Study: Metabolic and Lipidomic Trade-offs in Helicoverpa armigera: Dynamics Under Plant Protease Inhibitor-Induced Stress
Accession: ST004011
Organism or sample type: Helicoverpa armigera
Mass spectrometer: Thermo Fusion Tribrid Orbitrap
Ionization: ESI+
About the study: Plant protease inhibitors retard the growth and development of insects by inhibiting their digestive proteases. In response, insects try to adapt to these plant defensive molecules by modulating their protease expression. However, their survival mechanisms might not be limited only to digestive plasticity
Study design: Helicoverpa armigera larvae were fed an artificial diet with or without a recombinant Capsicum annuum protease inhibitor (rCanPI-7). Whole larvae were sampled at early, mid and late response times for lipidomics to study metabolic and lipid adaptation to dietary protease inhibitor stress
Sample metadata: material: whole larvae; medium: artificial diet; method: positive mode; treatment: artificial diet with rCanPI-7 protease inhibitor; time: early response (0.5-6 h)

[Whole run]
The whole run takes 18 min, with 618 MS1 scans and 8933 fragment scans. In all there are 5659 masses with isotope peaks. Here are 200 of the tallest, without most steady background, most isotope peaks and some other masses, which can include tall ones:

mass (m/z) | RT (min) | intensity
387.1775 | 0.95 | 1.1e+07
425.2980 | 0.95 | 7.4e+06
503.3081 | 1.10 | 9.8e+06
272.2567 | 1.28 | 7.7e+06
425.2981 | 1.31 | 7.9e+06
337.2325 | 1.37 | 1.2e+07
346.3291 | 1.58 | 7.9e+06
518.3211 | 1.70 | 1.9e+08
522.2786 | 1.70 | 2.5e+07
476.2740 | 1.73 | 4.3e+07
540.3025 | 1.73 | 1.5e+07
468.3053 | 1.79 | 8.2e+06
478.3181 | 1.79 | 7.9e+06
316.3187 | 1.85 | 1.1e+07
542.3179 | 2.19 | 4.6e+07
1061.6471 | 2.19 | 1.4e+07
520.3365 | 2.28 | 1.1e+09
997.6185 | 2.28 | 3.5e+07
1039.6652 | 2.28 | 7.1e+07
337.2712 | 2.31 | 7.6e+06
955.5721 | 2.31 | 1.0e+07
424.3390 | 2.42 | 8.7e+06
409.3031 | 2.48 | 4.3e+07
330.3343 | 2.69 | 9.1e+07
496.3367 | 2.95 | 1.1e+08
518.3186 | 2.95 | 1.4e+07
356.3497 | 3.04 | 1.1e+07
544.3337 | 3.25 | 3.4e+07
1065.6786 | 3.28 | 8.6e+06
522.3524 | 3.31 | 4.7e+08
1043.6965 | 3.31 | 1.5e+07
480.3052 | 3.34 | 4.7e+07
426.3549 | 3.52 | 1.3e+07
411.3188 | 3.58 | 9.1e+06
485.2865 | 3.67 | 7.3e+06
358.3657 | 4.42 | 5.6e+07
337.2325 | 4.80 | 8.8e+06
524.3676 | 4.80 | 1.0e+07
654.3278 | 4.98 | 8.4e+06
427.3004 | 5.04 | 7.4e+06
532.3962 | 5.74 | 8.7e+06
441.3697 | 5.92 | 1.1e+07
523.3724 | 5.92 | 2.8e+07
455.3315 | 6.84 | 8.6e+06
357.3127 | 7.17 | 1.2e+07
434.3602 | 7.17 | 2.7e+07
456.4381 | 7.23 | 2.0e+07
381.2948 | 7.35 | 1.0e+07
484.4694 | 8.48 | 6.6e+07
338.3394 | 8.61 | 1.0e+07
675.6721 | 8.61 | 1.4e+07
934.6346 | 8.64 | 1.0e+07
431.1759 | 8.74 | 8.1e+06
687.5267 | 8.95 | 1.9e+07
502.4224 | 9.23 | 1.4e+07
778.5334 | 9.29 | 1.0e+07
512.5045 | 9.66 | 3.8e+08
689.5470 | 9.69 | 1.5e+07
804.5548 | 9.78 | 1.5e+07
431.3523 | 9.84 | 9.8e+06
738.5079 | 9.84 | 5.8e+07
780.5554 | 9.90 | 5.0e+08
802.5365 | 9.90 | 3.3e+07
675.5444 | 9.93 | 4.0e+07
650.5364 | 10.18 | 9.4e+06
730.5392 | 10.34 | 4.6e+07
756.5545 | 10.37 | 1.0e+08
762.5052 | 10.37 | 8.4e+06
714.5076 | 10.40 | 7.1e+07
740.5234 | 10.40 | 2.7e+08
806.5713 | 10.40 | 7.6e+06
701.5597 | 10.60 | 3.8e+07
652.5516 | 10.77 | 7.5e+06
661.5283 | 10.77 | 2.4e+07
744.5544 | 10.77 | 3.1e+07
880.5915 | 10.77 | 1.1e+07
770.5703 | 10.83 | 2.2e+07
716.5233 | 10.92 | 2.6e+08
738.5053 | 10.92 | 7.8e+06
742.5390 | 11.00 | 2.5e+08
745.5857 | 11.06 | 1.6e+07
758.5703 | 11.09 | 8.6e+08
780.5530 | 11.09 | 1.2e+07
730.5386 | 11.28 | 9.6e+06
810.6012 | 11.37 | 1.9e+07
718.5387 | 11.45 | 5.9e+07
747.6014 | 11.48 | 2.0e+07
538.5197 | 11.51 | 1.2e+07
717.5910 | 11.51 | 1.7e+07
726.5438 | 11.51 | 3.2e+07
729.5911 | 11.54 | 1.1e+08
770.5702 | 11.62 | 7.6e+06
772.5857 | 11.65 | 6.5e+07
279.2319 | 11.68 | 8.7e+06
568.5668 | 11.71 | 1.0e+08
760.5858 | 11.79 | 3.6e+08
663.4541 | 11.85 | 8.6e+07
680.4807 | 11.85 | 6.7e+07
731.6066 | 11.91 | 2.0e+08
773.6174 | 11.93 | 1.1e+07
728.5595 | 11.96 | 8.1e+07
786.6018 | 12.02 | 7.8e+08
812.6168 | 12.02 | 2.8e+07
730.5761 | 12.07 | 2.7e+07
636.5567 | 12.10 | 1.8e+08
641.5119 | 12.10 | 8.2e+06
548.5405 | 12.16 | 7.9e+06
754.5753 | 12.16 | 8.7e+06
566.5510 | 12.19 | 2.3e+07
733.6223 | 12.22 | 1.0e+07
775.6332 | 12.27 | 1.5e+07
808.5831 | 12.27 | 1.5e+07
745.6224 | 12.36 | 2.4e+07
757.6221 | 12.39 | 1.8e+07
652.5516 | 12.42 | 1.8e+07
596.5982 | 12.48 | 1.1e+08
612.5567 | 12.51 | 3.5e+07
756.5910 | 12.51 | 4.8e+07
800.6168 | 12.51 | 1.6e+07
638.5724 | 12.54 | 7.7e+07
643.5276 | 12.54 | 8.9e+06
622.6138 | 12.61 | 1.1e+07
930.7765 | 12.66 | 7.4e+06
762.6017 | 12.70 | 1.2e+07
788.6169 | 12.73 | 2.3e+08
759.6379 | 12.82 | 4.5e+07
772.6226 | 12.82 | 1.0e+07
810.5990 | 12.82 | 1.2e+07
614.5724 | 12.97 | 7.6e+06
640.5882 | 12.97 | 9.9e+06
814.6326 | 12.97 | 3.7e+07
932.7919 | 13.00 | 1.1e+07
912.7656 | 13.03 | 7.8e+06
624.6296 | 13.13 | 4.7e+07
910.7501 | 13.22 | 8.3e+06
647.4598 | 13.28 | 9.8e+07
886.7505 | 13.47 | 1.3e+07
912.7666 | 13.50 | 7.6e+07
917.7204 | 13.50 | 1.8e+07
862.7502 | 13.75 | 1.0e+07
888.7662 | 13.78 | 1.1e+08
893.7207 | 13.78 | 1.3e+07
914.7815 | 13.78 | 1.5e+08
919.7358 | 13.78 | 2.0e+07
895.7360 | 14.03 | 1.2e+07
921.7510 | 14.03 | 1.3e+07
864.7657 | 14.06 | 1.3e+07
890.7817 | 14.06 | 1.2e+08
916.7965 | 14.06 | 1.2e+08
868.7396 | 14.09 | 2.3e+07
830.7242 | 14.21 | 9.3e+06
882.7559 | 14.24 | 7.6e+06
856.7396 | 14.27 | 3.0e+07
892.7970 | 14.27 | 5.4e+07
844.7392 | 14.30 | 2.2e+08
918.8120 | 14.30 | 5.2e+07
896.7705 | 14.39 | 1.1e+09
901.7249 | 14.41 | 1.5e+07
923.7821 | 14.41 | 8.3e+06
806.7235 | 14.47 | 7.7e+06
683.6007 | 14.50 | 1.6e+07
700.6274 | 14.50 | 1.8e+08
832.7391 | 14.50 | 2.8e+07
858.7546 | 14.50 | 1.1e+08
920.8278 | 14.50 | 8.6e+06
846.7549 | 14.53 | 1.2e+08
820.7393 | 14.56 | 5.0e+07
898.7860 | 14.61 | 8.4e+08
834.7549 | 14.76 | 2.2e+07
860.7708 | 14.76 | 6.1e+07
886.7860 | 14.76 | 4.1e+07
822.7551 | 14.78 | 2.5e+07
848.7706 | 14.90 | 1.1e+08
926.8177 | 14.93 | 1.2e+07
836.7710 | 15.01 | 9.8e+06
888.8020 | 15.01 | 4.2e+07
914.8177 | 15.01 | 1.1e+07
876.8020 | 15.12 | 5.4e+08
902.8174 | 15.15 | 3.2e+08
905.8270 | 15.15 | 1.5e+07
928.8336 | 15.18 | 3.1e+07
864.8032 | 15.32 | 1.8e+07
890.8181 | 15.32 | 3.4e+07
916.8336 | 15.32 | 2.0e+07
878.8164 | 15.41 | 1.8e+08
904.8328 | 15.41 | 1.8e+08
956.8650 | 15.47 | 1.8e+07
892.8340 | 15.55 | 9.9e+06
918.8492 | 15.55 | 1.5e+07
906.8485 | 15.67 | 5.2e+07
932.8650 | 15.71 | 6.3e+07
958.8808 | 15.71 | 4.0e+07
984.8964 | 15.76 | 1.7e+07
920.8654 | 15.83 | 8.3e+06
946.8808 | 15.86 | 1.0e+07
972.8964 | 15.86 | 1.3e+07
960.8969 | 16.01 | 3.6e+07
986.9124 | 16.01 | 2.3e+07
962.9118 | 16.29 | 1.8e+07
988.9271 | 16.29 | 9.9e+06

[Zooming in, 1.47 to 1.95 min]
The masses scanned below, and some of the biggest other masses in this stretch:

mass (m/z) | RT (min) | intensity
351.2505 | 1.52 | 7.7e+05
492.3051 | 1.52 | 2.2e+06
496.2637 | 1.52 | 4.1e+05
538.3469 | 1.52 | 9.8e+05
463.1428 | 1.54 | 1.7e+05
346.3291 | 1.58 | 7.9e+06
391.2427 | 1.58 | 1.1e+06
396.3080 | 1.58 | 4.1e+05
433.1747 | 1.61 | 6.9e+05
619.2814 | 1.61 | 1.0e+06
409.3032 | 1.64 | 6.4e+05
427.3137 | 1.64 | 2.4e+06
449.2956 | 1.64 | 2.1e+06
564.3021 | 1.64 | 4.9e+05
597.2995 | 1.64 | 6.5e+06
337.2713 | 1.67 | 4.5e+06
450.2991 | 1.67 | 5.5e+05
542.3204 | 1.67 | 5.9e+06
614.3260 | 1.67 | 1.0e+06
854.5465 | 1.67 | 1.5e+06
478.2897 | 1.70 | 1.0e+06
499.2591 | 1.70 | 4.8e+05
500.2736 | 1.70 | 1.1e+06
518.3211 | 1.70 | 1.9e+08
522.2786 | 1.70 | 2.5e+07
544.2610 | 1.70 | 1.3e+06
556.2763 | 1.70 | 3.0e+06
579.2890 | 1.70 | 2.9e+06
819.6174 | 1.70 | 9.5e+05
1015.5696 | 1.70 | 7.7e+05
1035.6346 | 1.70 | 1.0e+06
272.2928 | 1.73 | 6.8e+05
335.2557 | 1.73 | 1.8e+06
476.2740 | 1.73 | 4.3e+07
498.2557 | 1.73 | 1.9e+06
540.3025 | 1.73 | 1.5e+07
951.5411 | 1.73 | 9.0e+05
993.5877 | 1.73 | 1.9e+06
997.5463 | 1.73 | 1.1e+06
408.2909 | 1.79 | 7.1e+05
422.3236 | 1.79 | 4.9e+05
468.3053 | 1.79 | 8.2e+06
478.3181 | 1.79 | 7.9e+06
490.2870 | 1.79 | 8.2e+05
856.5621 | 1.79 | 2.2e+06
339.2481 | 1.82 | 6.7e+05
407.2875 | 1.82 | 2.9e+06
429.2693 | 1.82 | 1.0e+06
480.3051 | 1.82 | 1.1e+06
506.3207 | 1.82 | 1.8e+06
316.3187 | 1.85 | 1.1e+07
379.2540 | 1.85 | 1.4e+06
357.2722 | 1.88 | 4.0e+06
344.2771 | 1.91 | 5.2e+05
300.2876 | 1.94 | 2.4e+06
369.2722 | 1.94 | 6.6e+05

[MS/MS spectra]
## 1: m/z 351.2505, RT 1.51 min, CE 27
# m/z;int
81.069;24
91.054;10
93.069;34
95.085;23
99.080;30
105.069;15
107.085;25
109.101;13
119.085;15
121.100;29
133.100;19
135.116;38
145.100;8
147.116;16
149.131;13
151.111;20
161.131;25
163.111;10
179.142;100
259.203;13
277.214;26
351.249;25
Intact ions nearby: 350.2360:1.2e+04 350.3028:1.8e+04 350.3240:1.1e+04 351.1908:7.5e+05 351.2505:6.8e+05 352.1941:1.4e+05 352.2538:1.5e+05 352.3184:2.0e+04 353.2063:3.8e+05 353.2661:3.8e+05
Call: The ion is C21H35O4+. (p = 1.00).
Peaks: m/z 351.249 C21H35O4+ precursor | m/z 277.214 C18H29O2+ | m/z 259.203 C18H27O+ | m/z 179.142 C12H19O+ | m/z 163.111 C11H15O+ | m/z 161.131 C12H17+ | m/z 151.111 C10H15O+ | m/z 149.131 C11H17+ | m/z 147.116 C11H15+ | m/z 145.100 C11H13+ | m/z 135.116 C10H15+ | m/z 133.100 C10H13+ | m/z 121.100 C9H13+ | m/z 119.085 C9H11+ | m/z 109.101 C8H13+ | m/z 107.085 C8H11+ | m/z 105.069 C8H9+ | m/z 99.080 C6H11O+ | m/z 95.085 C7H11+ | m/z 93.069 C7H9+ | m/z 91.054 C7H7+ | m/z 81.069 C6H9+

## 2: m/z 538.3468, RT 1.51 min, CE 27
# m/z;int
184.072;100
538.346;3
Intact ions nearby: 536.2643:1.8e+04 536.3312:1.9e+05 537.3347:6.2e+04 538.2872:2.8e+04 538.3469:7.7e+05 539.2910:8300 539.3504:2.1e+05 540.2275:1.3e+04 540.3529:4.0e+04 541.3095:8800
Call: C26H53NO8P+; most likely C26H52NO8P as [M+H]+. No structure assigned. (p = 0.97).
Peaks: m/z 538.346 C26H53NO8P+ precursor | m/z 184.072 C5H15NO4P+

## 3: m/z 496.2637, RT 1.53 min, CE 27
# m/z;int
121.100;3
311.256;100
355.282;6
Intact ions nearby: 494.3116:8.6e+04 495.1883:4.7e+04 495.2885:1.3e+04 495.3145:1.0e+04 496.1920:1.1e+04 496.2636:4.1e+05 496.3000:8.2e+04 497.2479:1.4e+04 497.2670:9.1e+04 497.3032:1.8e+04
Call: The ion is C22H43NO9P+. This scan alone may not settle the call. (p = 0.97).
Peaks: m/z 355.282 C21H39O4+ | m/z 311.256 C19H35O3+

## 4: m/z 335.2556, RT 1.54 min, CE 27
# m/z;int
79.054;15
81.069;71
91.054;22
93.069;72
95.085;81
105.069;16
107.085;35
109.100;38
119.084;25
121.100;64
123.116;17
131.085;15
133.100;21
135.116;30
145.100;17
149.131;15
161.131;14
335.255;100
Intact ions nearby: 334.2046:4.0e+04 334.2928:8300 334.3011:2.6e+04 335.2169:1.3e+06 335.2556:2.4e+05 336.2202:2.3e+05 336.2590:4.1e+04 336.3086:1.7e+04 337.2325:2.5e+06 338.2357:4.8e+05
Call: Tentatively the lipid MG 18:3 (C21H36O4, [M+H-H2O]+). (p = 0.68) The spectrum may be mixed.
Peaks: m/z 335.255 C21H35O3+ precursor | m/z 161.131 C12H17+ | m/z 149.131 C11H17+ | m/z 145.100 C11H13+ | m/z 135.116 C10H15+ | m/z 133.100 C10H13+ | m/z 131.085 C10H11+ | m/z 123.116 C9H15+ | m/z 121.100 C9H13+ | m/z 119.084 C9H11+ | m/z 109.100 C8H13+ | m/z 107.085 C8H11+ | m/z 105.069 C8H9+ | m/z 95.085 C7H11+ | m/z 93.069 C7H9+ | m/z 91.054 C7H7+ | m/z 81.069 C6H9+ | m/z 79.054 C6H7+

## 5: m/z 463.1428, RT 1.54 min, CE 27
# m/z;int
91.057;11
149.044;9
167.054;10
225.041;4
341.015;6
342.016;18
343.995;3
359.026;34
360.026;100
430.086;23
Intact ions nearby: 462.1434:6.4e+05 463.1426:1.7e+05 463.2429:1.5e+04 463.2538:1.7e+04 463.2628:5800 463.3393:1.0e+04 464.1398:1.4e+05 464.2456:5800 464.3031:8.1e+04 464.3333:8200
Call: Likely siloxane background ion. This scan alone may not settle the call. (p = 0.93)

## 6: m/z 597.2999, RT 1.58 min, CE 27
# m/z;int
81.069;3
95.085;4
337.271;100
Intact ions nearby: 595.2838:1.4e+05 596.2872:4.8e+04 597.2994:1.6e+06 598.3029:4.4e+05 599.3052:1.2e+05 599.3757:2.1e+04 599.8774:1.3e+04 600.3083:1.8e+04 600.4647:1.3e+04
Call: Likely the lipid LPI 18:2 (C27H49O12P, [M+H]+). (p = 0.73).
Peaks: m/z 337.271 C21H37O3+

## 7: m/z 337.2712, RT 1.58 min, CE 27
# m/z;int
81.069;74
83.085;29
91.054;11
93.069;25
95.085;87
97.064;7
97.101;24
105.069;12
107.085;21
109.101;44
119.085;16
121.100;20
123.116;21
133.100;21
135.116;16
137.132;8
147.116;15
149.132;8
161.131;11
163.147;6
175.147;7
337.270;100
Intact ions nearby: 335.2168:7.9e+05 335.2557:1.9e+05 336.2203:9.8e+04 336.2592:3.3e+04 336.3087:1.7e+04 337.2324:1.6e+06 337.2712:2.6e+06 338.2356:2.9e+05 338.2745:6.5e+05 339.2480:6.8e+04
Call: Appears at about the same time as scan 6, whose fragments include this mass, so it may be a piece formed before the scan. Going by this scan only: Tentatively the lipid MG 18:2 (C21H38O4, [M+H-H2O]+). (p = 0.50).
Peaks: m/z 337.270 C21H37O3+ precursor | m/z 175.147 C13H19+ | m/z 163.147 C12H19+ | m/z 161.131 C12H17+ | m/z 149.132 C11H17+ | m/z 147.116 C11H15+ | m/z 137.132 C10H17+ | m/z 135.116 C10H15+ | m/z 133.100 C10H13+ | m/z 123.116 C9H15+ | m/z 121.100 C9H13+ | m/z 119.085 C9H11+ | m/z 109.101 C8H13+ | m/z 107.085 C8H11+ | m/z 105.069 C8H9+ | m/z 97.101 C7H13+ | m/z 97.064 C6H9O+ | m/z 95.085 C7H11+ | m/z 93.069 C7H9+ | m/z 91.054 C7H7+ | m/z 83.085 C6H11+ | m/z 81.069 C6H9+

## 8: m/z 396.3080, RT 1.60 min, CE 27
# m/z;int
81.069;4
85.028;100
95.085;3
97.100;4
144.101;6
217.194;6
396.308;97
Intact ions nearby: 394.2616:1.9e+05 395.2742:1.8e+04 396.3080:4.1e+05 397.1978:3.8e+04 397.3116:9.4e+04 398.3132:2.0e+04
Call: The ion is C23H42NO4+. (p = 1.00).
Peaks: m/z 396.308 C23H42NO4+ precursor | m/z 217.194 C16H25+ | m/z 144.101 C7H14NO2+ | m/z 97.100 C7H13+ | m/z 85.028 C4H5O2+

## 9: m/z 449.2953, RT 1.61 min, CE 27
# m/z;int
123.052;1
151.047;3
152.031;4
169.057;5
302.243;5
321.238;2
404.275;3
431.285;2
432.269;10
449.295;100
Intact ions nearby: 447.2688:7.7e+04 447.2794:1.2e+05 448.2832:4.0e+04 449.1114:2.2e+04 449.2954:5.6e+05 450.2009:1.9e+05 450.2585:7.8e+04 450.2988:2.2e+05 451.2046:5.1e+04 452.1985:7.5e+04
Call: C23H42N2NaO5+; most likely C23H42N2O5 as [M+Na]+. No structure assigned. (p = 0.92).
Peaks: m/z 449.295 C23H42N2NaO5+ precursor | m/z 432.269 C23H39NNaO5+ | m/z 431.285 C23H40N2NaO4+ | m/z 404.275 C22H39NNaO4+ | m/z 302.243 C18H33NNaO+ | m/z 169.057 C5H10N2NaO3+ | m/z 152.031 C5H7NNaO3+ | m/z 151.047 C5H8N2NaO2+ | m/z 123.052 C4H8N2NaO+
Candidates for C23H42N2O5 [M+Na]+, with the chance of each: CCCCCCCCCC(=O)CCCCCCCC(=O)NC(CCC(N)=O)C(=O)O (in silico) (0.04) | CCCCCCCC(=O)CCCCCCCCCC(=O)NC(CCC(N)=O)C(=O)O (in silico) (0.03) | CCCCCCCCC(=O)CCCCCCCCC(=O)NC(CCC(N)=O)C(=O)O (in silico) (0.03) | none of these (0.90)

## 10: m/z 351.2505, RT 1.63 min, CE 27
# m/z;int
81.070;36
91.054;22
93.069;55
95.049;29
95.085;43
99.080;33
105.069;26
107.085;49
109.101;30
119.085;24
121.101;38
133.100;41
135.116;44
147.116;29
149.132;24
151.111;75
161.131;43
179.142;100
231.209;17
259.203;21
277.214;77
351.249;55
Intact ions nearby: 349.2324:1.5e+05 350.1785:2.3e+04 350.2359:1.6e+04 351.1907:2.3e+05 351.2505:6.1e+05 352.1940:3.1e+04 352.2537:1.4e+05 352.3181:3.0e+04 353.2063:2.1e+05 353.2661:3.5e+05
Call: The ion is C21H35O4+. (p = 1.00).
Peaks: m/z 351.249 C21H35O4+ precursor | m/z 277.214 C18H29O2+ | m/z 259.203 C18H27O+ | m/z 231.209 C17H27+ | m/z 179.142 C12H19O+ | m/z 161.131 C12H17+ | m/z 151.111 C10H15O+ | m/z 149.132 C11H17+ | m/z 147.116 C11H15+ | m/z 135.116 C10H15+ | m/z 133.100 C10H13+ | m/z 121.101 C9H13+ | m/z 119.085 C9H11+ | m/z 109.101 C8H13+ | m/z 107.085 C8H11+ | m/z 105.069 C8H9+ | m/z 99.080 C6H11O+ | m/z 95.085 C7H11+ | m/z 95.049 C6H7O+ | m/z 93.069 C7H9+ | m/z 91.054 C7H7+ | m/z 81.070 C6H9+

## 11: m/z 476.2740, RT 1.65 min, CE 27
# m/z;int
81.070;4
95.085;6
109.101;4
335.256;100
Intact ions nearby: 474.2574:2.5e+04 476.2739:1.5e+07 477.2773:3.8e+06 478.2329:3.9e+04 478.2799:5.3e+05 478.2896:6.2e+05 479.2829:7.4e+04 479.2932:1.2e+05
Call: The ion is C23H43NO7P+. (p = 0.97).
Peaks: m/z 335.256 C21H35O3+ | m/z 95.085 C7H11+

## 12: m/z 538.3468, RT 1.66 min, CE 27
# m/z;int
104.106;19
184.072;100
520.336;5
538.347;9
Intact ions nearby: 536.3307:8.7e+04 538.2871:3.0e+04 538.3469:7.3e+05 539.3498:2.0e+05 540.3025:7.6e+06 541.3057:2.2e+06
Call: C26H53NO8P+; most likely C26H52NO8P as [M+H]+. No structure assigned. (p = 0.98).
Peaks: m/z 538.347 C26H53NO8P+ precursor | m/z 520.336 C26H51NO7P+ | m/z 184.072 C5H15NO4P+ | m/z 104.106 C5H14NO+

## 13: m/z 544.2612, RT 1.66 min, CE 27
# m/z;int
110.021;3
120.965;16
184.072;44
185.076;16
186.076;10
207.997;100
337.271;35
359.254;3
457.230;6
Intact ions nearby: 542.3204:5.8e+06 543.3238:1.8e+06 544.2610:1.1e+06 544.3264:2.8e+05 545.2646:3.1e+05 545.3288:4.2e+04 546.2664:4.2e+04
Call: Ion formula probably C24H44NNaO9P+. Another ion of the same compound would help confirm this. (p = 0.90).
Peaks: m/z 207.997 C3H8NNaO6P+

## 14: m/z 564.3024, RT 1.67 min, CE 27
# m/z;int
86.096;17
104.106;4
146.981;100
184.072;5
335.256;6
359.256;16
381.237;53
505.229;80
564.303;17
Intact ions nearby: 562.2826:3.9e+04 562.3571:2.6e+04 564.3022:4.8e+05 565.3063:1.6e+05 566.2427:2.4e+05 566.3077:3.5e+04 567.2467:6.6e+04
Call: Likely the lipid LPC 20:5 (C28H48NO7P, [M+Na]+). This scan alone may not settle the call. (p = 0.78).
Peaks: m/z 564.303 C28H48NNaO7P+ precursor | m/z 505.229 C25H39NaO7P+ | m/z 146.981 C2H5NaO4P+ | m/z 86.096 C5H12N+

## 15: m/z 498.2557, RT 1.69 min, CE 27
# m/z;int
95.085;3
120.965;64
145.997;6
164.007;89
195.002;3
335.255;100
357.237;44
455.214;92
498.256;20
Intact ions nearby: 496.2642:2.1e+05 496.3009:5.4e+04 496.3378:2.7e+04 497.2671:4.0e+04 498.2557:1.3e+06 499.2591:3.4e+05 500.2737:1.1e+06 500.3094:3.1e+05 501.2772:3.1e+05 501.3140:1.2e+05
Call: Comes out with scan 11, and together they fit one molecule, C23H42NO7P, as [M+H]+ there and [M+Na]+ here. That would make the ion C23H42NNaO7P+.
Peaks: m/z 498.256 C23H42NNaO7P+ precursor | m/z 455.214 C21H37NaO7P+ | m/z 357.237 C21H34NaO3+ | m/z 164.007 C2H8NNaO4P+ | m/z 145.997 C2H6NNaO3P+

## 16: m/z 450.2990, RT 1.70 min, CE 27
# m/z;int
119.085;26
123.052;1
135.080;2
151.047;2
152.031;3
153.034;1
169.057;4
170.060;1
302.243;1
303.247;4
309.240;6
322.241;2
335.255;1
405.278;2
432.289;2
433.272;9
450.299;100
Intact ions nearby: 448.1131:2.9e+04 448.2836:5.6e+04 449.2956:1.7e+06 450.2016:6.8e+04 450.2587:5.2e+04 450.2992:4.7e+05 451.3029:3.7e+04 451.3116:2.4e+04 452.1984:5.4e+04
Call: Ion formula probably C23H42N2NaO5+. What was isolated is the M+1 isotope of that ion. (p = 0.60)

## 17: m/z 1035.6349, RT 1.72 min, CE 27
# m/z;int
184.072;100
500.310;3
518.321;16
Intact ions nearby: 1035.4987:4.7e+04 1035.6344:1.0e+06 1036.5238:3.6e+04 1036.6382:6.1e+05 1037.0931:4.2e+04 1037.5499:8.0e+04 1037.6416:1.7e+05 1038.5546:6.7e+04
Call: Tentatively the lipid LPC 18:3 (C26H48NO7P, [2M+H]+). Another ion of the same compound would help confirm this. (p = 0.55).
Peaks: m/z 184.072 C5H15NO4P+

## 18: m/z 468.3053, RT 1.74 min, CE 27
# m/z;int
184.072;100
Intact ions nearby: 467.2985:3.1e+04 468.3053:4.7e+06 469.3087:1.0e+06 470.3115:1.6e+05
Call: The ion is C22H47NO7P+. (p = 1.00). Likely class: Glycerophospholipids.
Peaks: m/z 184.072 C5H15NO4P+

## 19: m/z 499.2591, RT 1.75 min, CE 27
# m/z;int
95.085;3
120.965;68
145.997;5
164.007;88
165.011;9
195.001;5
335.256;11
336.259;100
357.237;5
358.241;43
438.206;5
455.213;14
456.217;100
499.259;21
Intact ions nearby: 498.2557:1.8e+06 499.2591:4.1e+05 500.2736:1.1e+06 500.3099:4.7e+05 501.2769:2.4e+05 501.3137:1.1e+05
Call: Likely the lipid LPE 18:3 (C23H42NO7P, [M+Na]+). What was isolated is the M+1 isotope of that ion. (p = 0.83)

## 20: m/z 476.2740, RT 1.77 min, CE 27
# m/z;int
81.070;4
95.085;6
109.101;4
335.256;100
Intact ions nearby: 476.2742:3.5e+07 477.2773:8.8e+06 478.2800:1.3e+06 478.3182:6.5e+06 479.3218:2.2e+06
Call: Appears at about the same time as scan 15, and together they fit one molecule, C23H42NO7P, as [M+Na]+ there and [M+H]+ here. So this ion is probably C23H43NO7P+.
Peaks: m/z 335.256 C21H35O3+ | m/z 95.085 C7H11+ | m/z 81.070 C6H9+

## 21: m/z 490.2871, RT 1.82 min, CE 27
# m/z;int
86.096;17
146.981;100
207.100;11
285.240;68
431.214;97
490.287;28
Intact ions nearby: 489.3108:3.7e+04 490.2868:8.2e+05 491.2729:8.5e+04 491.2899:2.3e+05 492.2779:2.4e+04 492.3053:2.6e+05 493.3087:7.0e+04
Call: Likely the lipid LPC 14:0 (C22H46NO7P, [M+Na]+). Another ion of the same compound would help confirm this. (p = 0.71).
Peaks: m/z 490.287 C22H46NNaO7P+ precursor | m/z 431.214 C19H37NaO7P+ | m/z 285.240 C17H33O3+ | m/z 207.100 C12H15O3+ | m/z 146.981 C2H5NaO4P+ | m/z 86.096 C5H12N+

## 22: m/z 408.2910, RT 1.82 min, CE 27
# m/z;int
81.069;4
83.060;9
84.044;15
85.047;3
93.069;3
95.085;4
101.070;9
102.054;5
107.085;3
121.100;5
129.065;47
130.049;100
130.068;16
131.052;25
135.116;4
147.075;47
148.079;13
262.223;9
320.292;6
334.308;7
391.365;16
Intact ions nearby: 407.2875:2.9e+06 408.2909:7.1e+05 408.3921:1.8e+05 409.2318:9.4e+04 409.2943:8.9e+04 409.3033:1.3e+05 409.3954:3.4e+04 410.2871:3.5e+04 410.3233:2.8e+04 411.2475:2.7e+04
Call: Tentatively the lipid FA 18:3 amide of glutamine (C23H38N2O4, [M+H]+). What was isolated is the M+1 isotope of that ion. (p = 0.61)

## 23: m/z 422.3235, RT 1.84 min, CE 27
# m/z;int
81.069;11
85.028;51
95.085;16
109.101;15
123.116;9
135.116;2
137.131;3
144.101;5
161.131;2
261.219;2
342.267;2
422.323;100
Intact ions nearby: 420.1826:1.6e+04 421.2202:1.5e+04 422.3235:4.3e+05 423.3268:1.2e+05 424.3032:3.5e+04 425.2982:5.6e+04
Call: The ion is C25H44NO4+. (p = 1.00).
Peaks: m/z 422.323 C25H44NO4+ precursor | m/z 144.101 C7H14NO2+ | m/z 137.131 C10H17+ | m/z 123.116 C9H15+ | m/z 109.101 C8H13+ | m/z 95.085 C7H11+ | m/z 85.028 C4H5O2+ | m/z 81.069 C6H9+

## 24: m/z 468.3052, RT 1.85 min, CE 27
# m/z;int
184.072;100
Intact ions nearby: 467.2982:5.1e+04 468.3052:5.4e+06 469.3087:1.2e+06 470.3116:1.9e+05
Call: Appears at about the same time as scan 21, and together they fit one molecule, C22H46NO7P, as [M+Na]+ there and [M+H]+ here. The ion is then C22H47NO7P+.
Peaks: m/z 184.072 C5H15NO4P+

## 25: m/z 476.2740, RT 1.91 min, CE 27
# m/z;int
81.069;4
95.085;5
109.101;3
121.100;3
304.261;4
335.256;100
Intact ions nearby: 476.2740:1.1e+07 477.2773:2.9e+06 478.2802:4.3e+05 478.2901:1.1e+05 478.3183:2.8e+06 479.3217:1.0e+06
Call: This mass peaks at the same time as that of scan 15, and the two masses fit one molecule, C23H42NO7P, as [M+Na]+ there and [M+H]+ here. So this ion is probably C23H43NO7P+.
Peaks: m/z 335.256 C21H35O3+ | m/z 95.085 C7H11+

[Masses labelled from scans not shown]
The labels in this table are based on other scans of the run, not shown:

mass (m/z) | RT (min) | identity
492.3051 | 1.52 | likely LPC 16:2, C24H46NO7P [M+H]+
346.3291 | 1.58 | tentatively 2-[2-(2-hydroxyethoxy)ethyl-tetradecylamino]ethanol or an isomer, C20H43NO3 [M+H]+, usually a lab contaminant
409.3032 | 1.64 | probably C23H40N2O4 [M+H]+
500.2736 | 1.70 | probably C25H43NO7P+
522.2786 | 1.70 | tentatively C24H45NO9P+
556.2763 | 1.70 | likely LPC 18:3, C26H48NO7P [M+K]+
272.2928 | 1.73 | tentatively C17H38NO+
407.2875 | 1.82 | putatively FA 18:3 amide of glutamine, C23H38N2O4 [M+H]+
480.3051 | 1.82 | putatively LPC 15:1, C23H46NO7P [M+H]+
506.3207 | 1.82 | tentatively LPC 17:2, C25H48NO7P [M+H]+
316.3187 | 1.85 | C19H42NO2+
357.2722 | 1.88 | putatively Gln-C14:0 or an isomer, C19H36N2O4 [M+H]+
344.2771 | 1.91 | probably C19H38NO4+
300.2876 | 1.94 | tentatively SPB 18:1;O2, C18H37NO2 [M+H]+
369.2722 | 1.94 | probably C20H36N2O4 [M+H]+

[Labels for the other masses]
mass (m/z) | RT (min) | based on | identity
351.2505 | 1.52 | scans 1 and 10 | C21H35O4+
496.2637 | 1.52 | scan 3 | probably C22H43NO9P+
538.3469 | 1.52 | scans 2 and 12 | probably C26H52NO8P [M+H]+
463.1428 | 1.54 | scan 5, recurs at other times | probably a siloxane background ion (perhaps background, or a peak's tail)
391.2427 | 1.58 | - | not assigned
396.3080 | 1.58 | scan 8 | C23H42NO4+
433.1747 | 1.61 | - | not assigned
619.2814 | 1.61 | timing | probably [M+Na]+ of the molecule that gives 597.2995 (likely LPI 18:2)
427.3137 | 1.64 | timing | probably [M+H]+ of the molecule that gives 449.2956 (C23H42N2O5)
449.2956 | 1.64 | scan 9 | probably C23H42N2O5 [M+Na]+
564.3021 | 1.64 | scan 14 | likely LPC 20:5, C28H48NO7P [M+Na]+
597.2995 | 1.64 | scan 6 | likely LPI 18:2, C27H49O12P [M+H]+
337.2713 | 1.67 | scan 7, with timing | tentatively MG 18:2, C21H38O4 [M+H-H2O]+, though it may just be an in-source fragment of the molecule that gives 597.2995 (likely LPI 18:2)
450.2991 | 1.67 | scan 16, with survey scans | probably an isotope peak of 449.2956
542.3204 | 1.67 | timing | probably [M+H]+ of the molecule that gives 564.3021 (likely LPC 20:5)
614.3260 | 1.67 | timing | probably [M+NH4]+ of the molecule that gives 597.2995 (likely LPI 18:2)
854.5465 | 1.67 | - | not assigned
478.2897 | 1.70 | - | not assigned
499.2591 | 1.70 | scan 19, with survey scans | probably an isotope peak of 498.2557
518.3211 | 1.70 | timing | probably [M+H]+ of the molecule that gives 556.2763 (likely LPC 18:3)
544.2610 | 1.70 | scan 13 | tentatively C24H44NNaO9P+
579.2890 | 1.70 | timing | probably [M+H-H2O]+ of the molecule that gives 597.2995 (likely LPI 18:2)
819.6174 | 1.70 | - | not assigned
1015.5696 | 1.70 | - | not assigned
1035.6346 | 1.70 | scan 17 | tentatively LPC 18:3, C26H48NO7P [2M+H]+
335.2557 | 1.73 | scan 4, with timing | tentatively MG 18:3, C21H36O4 [M+H-H2O]+ (the spectrum may be mixed), though it may just be an in-source fragment of the molecule that gives 498.2557 (C23H42NO7P)
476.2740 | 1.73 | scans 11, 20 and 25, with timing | probably [M+H]+ of the molecule that gives 498.2557 (C23H42NO7P)
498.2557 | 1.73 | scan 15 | probably C23H42NO7P [M+Na]+
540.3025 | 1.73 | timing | probably [M+Na]+ of the molecule that gives 556.2763 (likely LPC 18:3)
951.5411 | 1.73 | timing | probably [2M+H]+ of the molecule that gives 498.2557 (C23H42NO7P)
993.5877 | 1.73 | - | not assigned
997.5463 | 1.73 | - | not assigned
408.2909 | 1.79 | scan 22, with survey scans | probably an isotope peak of 407.2875
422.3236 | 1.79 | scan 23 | C25H44NO4+
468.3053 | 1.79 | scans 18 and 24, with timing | probably [M+H]+ of the molecule that gives 490.2870 (likely LPC 14:0)
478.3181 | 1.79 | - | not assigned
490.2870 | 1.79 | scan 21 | likely LPC 14:0, C22H46NO7P [M+Na]+
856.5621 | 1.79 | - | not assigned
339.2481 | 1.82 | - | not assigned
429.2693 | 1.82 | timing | probably [M+Na]+ of the molecule that gives 407.2875 (putatively FA 18:3 amide of glutamine)
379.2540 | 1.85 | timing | probably [M+Na]+ of the molecule that gives 357.2722 (putatively Gln-C14:0 or an isomer)

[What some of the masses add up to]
- At 1.64 min, 4 masses probably come from one molecule, likely LPI 18:2 (C27H49O12P): 597.2995 [M+H]+, 619.2814 [M+Na]+, 614.3260 [M+NH4]+ and 579.2890 [M+H-H2O]+.
- At 1.64 min, 2 masses probably come from one molecule, likely LPC 20:5 (C28H48NO7P): 564.3021 [M+Na]+ and 542.3204 [M+H]+.
- At 1.64 min, 2 masses probably come from one molecule, C23H42N2O5: 449.2956 [M+Na]+ and 427.3137 [M+H]+.
- At 1.70 min, 3 masses probably come from one molecule, likely LPC 18:3 (C26H48NO7P): 556.2763 [M+K]+, 518.3211 [M+H]+ and 540.3025 [M+Na]+.
- At 1.73 min, 3 masses probably come from one molecule, C23H42NO7P: 498.2557 [M+Na]+, 476.2740 [M+H]+ and 951.5411 [2M+H]+.
- At 1.79 min, 2 masses probably come from one molecule, likely LPC 14:0 (C22H46NO7P): 490.2870 [M+Na]+ and 468.3053 [M+H]+.
- At 1.82 min, 2 masses probably come from one molecule, putatively FA 18:3 amide of glutamine (C23H38N2O4): 407.2875 [M+H]+ and 429.2693 [M+Na]+.
- At 1.88 min, 2 masses probably come from one molecule, putatively Gln-C14:0 or an isomer (C19H36N2O4): 357.2722 [M+H]+ and 379.2540 [M+Na]+.